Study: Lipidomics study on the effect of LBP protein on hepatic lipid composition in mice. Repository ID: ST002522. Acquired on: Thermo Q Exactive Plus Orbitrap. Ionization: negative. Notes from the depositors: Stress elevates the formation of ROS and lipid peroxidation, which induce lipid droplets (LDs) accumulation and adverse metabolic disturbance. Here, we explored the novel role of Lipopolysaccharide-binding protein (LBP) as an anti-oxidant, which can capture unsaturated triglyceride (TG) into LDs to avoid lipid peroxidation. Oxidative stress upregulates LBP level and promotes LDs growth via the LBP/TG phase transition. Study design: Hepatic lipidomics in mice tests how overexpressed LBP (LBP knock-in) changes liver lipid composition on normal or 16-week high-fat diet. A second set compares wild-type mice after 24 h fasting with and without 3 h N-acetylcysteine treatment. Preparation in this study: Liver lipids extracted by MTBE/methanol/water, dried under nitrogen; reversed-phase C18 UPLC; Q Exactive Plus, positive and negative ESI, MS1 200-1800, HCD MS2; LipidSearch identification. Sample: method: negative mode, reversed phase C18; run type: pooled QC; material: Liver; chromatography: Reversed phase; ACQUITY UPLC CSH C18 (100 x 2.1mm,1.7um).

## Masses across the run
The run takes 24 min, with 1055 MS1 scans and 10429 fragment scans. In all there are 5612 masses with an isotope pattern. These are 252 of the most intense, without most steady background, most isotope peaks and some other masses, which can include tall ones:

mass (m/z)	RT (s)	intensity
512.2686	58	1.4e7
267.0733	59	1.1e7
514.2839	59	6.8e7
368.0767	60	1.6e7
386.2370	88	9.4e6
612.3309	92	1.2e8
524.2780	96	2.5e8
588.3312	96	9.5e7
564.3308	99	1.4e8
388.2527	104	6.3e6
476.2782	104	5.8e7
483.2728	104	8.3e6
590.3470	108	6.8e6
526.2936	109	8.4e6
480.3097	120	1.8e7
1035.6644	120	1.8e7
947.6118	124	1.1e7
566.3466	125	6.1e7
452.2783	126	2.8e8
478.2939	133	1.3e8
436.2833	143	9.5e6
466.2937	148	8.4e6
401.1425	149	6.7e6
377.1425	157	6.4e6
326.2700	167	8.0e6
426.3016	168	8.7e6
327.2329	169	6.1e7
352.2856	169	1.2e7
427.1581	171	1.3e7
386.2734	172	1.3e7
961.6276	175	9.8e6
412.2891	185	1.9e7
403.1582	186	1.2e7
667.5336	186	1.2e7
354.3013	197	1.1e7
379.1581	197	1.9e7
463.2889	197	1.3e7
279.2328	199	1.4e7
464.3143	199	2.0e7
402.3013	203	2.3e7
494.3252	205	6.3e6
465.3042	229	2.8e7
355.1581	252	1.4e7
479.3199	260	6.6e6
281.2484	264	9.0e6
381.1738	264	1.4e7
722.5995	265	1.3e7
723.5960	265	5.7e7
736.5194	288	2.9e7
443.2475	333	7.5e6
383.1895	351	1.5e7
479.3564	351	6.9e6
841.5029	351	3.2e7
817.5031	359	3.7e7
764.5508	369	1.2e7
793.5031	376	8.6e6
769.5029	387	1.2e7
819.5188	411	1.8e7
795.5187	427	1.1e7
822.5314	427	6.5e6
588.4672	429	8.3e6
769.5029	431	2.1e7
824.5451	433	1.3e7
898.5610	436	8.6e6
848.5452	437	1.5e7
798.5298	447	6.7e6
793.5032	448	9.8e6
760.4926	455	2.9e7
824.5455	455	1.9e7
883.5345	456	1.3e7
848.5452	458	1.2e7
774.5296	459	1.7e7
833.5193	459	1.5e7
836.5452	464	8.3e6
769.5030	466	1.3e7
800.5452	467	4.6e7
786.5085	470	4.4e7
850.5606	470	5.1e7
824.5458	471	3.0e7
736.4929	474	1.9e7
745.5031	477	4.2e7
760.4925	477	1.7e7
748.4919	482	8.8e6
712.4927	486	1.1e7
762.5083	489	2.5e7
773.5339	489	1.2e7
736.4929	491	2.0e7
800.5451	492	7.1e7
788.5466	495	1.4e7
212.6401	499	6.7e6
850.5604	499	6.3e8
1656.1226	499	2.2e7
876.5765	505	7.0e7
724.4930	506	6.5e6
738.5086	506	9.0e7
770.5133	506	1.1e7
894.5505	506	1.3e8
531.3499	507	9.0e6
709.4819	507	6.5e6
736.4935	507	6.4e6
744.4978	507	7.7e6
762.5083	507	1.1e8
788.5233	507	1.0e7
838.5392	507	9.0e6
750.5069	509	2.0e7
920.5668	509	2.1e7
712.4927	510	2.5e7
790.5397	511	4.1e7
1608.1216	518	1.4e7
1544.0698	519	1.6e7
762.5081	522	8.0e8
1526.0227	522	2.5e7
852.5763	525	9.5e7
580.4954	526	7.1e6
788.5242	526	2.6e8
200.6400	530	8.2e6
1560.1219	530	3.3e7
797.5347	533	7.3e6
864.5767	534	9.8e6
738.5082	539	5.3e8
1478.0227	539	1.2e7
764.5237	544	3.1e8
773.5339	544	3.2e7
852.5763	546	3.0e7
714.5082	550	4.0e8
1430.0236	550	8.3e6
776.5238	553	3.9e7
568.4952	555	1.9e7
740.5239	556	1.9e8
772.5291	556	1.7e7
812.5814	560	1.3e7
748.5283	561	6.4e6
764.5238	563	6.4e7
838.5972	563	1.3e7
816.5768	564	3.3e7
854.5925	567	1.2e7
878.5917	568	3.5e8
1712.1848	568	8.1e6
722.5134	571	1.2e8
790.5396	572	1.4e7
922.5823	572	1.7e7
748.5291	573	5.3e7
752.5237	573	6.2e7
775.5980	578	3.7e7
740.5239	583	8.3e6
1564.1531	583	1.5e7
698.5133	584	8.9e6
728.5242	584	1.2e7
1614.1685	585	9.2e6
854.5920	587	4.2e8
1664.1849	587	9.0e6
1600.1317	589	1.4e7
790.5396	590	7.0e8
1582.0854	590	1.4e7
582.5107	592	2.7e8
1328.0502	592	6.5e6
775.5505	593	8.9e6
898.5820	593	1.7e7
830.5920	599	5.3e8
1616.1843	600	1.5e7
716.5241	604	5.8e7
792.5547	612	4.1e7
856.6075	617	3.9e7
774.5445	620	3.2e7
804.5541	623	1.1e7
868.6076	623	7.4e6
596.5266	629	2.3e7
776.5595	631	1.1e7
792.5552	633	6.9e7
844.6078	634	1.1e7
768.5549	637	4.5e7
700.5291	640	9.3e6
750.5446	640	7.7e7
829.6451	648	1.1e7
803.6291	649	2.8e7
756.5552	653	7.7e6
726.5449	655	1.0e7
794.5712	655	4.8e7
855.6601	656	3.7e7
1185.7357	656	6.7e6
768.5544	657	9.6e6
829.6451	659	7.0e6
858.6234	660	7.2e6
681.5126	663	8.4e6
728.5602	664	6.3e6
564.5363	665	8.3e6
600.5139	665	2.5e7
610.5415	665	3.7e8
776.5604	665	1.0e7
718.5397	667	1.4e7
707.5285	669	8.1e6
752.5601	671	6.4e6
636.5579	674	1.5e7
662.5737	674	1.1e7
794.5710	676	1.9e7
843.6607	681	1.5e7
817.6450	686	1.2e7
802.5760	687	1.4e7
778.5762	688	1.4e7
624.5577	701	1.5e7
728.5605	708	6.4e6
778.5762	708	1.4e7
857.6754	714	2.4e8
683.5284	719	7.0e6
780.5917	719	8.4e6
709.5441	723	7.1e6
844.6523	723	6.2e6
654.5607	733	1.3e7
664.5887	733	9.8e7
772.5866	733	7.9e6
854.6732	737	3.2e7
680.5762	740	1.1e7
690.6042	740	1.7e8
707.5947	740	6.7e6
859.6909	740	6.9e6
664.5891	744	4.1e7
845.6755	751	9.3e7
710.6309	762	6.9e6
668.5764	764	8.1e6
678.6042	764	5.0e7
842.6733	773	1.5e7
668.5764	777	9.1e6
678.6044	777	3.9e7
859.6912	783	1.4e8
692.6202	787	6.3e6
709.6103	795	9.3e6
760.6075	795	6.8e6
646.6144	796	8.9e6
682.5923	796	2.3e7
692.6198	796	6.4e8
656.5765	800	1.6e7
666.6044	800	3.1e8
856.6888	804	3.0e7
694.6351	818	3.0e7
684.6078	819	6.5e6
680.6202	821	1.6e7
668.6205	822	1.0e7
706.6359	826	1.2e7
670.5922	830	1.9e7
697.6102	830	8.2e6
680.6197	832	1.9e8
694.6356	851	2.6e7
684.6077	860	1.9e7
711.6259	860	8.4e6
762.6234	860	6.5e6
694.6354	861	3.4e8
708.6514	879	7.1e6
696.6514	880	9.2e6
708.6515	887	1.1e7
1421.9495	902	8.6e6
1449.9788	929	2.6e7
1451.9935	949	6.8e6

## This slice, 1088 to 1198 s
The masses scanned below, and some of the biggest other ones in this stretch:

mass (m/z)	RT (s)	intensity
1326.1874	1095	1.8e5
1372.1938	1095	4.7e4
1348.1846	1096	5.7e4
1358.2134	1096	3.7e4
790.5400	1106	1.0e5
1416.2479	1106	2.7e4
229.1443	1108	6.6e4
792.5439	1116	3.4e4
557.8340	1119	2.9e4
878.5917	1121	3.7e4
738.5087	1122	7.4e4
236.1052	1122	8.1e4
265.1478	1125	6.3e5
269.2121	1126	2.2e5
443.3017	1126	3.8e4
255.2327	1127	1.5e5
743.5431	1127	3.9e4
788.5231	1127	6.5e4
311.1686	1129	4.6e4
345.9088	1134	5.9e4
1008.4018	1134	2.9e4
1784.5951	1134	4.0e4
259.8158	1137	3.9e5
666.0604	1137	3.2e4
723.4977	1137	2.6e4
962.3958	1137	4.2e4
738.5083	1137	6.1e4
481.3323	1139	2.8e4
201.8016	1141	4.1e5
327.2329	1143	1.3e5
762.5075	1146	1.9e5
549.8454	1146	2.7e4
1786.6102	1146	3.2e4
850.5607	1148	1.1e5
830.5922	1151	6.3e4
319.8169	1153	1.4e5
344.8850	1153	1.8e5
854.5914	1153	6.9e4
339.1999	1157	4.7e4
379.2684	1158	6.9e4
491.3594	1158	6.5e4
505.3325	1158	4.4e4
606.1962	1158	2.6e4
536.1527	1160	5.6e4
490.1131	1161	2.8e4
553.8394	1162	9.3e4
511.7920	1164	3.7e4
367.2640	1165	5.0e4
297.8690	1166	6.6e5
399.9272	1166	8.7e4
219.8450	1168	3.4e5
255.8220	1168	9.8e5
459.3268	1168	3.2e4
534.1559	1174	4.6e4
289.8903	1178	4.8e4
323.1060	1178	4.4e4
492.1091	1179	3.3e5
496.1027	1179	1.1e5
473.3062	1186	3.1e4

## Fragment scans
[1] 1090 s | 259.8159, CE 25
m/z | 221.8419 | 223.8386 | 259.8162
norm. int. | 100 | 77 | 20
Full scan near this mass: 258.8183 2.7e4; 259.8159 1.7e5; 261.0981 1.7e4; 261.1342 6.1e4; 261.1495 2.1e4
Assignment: Likely inorganic or metal-containing ion.

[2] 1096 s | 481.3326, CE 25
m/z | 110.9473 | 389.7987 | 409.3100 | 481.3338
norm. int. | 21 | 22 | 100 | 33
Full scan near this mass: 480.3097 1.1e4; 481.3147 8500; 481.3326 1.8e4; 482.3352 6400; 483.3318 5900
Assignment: Ion formula C31H45O4-; adduct and structure open. Class: Prenol lipids.
Ranked candidates for C31H46O4 [M-H]-:
- Poricoic acid C, C=C(CCC(C(=O)O)C1CCC2(C)C3=CCC(C(=C)C)C(C)(CCC(=O)O)C3=CCC12C)C(C)C: 0.35
- something else: 0.65
Assigned peaks:
- 409.3100 = C28H41O2- (C3H4O2 lost)
- 481.3338 = C31H45O4- (precursor)

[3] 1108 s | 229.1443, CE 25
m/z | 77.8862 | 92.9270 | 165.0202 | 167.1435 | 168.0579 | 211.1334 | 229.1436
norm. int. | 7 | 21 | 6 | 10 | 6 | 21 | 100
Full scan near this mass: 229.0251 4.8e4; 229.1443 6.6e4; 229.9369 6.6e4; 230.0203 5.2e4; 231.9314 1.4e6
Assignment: Best ion formula, uncertain: C12H21O4-. The spectrum may be mixed.

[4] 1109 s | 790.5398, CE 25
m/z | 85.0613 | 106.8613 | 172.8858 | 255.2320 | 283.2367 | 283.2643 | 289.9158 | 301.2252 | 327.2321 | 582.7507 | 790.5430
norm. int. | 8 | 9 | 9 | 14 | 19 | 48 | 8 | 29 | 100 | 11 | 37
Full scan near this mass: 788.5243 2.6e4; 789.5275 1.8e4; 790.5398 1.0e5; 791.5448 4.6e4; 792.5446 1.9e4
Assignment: Ion C45H77NO8P-, likely [M-H]- of C45H78NO8P; structure open.
Assigned peaks:
- 255.2320 = C16H31O2-
- 283.2643 = C18H35O2-
- 327.2321 = C22H31O2-
- 790.5430 = C45H77NO8P- (precursor)

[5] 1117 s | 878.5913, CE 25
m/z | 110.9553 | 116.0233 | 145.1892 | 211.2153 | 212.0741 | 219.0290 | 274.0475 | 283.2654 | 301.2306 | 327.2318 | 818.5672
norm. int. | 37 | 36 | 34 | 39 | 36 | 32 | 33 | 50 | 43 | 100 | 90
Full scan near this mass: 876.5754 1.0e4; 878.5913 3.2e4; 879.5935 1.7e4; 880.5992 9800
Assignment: phosphatidylcholine; PC 18:0_22:6; C48H84NO8P; [M+HCOO]-. Chain lengths come from the fragments; sn-positions and double-bond positions are open.
Assigned peaks:
- 219.0290 = C11H7O5-
- 274.0475 = C10H13NO6P-
- 327.2318 = C22H31O2-

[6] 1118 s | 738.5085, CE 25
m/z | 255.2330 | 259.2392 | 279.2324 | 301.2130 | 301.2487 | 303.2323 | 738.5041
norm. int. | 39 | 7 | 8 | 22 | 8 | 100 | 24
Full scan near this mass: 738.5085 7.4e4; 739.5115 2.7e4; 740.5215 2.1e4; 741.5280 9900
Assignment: Ion C41H73NO8P-, likely [M-H]- of C41H74NO8P; structure open.
Assigned peaks:
- 255.2330 = C16H31O2-
- 279.2324 = C18H31O2-
- 303.2323 = C20H31O2-
- 738.5041 = C41H73NO8P- (precursor)

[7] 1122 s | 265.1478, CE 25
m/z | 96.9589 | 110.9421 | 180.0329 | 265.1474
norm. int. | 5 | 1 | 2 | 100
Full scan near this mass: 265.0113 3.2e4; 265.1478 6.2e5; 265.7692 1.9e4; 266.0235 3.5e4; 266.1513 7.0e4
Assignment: Best ion formula, uncertain: C12H25O4S-.

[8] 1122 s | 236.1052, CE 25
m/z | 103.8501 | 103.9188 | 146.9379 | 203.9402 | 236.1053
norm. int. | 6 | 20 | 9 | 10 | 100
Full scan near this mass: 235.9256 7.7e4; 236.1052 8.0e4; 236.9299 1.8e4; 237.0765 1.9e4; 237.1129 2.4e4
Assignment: Likely inorganic or metal-containing ion. This scan alone may not settle the call. The spectrum may be mixed.

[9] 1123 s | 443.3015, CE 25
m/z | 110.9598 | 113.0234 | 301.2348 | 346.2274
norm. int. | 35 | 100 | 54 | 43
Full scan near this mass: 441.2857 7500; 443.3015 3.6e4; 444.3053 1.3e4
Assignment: Best ion formula, uncertain: C24H43O7-. This scan alone may not settle the call. Some main peaks are unassigned, so the spectrum may be mixed.

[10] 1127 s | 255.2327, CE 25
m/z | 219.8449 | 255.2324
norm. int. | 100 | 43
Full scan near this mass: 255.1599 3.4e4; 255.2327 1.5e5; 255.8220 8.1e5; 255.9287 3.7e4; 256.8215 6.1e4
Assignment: Best ion formula, uncertain: C16H31O2-. May be an in-source fragment. Some main peaks are unassigned, so the spectrum may be mixed.

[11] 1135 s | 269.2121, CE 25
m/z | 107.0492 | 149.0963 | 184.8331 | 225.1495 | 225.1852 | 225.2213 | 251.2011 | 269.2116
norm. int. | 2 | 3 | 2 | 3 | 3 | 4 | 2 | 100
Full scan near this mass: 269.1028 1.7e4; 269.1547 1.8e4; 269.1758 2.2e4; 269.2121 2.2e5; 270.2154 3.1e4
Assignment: Ion formula C16H29O3-; adduct and structure open.
Assigned peaks:
- 107.0492 = C7H7O-
- 225.1495 = C13H21O3- (C3H8 lost)
- 225.1852 = C14H25O2- (C2H4O lost)
- 225.2213 = C15H29O- (CO2 lost)
- 251.2011 = C16H27O2- (H2O lost)
- 269.2116 = C16H29O3- (precursor)

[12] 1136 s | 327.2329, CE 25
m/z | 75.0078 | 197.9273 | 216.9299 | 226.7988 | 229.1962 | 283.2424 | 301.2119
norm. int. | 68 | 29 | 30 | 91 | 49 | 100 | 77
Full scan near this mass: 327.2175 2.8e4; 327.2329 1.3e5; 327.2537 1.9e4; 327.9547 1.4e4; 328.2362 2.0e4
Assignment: Best ion formula, uncertain: C22H31O2-. May be an in-source fragment.

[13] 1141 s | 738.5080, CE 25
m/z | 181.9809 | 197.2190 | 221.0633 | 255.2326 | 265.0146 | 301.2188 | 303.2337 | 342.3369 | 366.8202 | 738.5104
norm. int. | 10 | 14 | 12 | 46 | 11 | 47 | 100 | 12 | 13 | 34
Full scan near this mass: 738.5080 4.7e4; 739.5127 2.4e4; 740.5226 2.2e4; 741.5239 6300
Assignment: Ion C41H73NO8P-, likely [M-H]- of C41H74NO8P; structure open.
Assigned peaks:
- 255.2326 = C16H31O2-
- 303.2337 = C20H31O2-
- 342.3369 = C21H44NO2-
- 738.5104 = C41H73NO8P- (precursor)

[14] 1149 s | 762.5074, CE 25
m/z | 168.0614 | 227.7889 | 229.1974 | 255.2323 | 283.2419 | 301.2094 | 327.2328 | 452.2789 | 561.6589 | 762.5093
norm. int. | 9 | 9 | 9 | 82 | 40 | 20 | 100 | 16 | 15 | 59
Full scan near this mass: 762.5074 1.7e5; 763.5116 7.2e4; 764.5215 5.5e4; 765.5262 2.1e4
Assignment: Ion C43H73NO8P-, likely [M-H]- of C43H74NO8P; structure open.
Assigned peaks:
- 255.2323 = C16H31O2-
- 283.2419 = C21H31-
- 327.2328 = C22H31O2-
- 452.2789 = C21H43NO7P-
- 762.5093 = C43H73NO8P- (precursor)

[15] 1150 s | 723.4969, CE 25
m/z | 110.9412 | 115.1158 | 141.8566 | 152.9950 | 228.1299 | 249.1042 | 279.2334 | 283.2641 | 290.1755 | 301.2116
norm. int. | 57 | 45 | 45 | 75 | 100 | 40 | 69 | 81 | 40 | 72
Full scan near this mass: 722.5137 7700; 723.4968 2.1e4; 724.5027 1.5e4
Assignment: Best ion formula, uncertain: C41H72O8P-.

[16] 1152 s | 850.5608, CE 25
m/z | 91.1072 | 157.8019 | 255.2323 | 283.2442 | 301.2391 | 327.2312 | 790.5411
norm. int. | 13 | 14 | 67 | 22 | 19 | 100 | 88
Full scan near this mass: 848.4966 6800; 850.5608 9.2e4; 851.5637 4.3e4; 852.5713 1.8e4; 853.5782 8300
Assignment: [M+HCOO]- of PC 16:0_22:6, C46H80NO8P (rule-based lipid annotation).
Assigned peaks:
- 255.2323 = C16H31O2-
- 301.2391 = C17H33O4-
- 327.2312 = C15H36O5P-

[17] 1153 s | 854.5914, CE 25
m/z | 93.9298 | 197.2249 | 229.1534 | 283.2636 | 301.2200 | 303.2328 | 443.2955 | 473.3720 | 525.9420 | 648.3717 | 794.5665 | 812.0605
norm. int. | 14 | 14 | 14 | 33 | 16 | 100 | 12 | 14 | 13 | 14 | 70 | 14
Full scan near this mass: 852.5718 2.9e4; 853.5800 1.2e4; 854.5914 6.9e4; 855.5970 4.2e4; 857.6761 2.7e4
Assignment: Level 3: PC 18:0_20:4 | C46H84NO8P | [M+HCOO]-.
Assigned peaks:
- 283.2636 = C18H35O2-
- 303.2328 = C20H31O2-
- 443.2955 = C31H39O2-

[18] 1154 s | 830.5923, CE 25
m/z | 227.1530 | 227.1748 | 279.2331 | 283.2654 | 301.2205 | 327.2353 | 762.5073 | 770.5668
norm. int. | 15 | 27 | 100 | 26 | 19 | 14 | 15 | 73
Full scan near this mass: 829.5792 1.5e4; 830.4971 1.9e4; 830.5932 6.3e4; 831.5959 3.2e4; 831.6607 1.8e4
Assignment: phosphatidylcholine; PC 18:0_18:2; C44H84NO8P; [M+HCOO]-.
Assigned peaks:
- 279.2331 = C18H31O2-

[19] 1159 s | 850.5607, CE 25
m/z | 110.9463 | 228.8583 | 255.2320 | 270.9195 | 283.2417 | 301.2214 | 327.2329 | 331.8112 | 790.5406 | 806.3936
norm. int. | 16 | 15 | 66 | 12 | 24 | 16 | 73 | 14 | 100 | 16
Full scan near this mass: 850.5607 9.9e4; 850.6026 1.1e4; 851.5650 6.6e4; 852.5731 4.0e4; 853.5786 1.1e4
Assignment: phosphatidylcholine; PC 16:0_22:6; C46H80NO8P; [M+HCOO]-.
Assigned peaks:
- 255.2320 = C16H31O2-
- 327.2329 = C22H31O2-
- 790.5406 = C45H77NO8P- (C2H4O2 lost)

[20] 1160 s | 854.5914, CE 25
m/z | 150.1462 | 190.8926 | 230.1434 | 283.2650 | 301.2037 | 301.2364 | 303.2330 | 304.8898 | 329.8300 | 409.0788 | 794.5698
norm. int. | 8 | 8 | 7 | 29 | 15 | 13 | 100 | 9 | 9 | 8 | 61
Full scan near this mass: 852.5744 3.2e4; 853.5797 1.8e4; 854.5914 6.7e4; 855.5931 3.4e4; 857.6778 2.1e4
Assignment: PC 18:0_20:4, C46H84NO8P, [M+HCOO]-; phosphatidylcholine by its class-specific fragments.
Assigned peaks:
- 283.2650 = C18H35O2-
- 301.2037 = C19H27NO2-•
- 303.2330 = C20H31O2-
- 794.5698 = C45H81NO8P- (C2H4O2 lost)

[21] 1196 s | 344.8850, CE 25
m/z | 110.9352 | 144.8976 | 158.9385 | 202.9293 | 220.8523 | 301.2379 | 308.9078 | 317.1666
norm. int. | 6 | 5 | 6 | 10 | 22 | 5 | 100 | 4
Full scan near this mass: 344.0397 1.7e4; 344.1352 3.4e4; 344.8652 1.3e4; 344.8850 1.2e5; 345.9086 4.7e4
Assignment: Likely inorganic or metal-containing ion.

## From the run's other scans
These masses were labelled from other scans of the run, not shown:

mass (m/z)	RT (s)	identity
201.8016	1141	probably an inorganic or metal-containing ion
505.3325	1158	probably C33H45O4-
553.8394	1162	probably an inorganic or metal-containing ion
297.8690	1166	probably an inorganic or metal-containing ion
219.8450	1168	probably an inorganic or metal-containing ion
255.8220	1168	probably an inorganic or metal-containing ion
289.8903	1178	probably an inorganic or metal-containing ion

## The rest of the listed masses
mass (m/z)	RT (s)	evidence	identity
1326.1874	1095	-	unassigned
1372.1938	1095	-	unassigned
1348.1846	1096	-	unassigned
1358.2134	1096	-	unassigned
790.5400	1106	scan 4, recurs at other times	probably C45H78NO8P [M-H]- (perhaps background, or a peak's tail)
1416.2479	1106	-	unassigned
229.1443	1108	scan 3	tentatively C12H21O4- (the spectrum may be mixed)
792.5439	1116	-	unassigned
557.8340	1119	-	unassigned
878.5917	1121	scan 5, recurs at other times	PC 18:0_22:6, C48H84NO8P [M+HCOO]- (perhaps background, or a peak's tail)
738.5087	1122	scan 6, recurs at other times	probably C41H74NO8P [M-H]- (perhaps background, or a peak's tail)
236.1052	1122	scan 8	probably an inorganic or metal-containing ion
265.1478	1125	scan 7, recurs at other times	tentatively C12H25O4S- (perhaps background, or a peak's tail)
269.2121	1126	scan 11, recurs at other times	C16H29O3- (perhaps background, or a peak's tail)
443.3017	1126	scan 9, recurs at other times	tentatively C24H43O7- (the spectrum may be mixed) (perhaps background, or a peak's tail)
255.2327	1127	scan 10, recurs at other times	tentatively C16H31O2- (the spectrum may be mixed) (perhaps background, or a peak's tail)
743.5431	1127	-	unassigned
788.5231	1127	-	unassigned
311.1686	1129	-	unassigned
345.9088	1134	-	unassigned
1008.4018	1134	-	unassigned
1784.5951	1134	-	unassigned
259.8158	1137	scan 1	probably an inorganic or metal-containing ion
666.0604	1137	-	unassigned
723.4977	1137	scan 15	tentatively C41H72O8P-
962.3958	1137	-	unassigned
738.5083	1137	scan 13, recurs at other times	probably C41H74NO8P [M-H]- (perhaps background, or a peak's tail)
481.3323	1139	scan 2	C31H45O4-
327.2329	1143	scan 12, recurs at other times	tentatively C22H31O2- (perhaps background, or a peak's tail)
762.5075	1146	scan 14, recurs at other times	probably C43H74NO8P [M-H]- (perhaps background, or a peak's tail)
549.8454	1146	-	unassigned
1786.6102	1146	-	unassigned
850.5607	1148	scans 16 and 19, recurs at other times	PC 16:0_22:6, C46H80NO8P [M+HCOO]- (perhaps background, or a peak's tail)
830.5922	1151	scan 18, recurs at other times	PC 18:0_18:2, C44H84NO8P [M+HCOO]- (perhaps background, or a peak's tail)
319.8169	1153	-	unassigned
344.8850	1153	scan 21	probably an inorganic or metal-containing ion
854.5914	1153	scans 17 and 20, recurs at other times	PC 18:0_20:4, C46H84NO8P [M+HCOO]- (perhaps background, or a peak's tail)
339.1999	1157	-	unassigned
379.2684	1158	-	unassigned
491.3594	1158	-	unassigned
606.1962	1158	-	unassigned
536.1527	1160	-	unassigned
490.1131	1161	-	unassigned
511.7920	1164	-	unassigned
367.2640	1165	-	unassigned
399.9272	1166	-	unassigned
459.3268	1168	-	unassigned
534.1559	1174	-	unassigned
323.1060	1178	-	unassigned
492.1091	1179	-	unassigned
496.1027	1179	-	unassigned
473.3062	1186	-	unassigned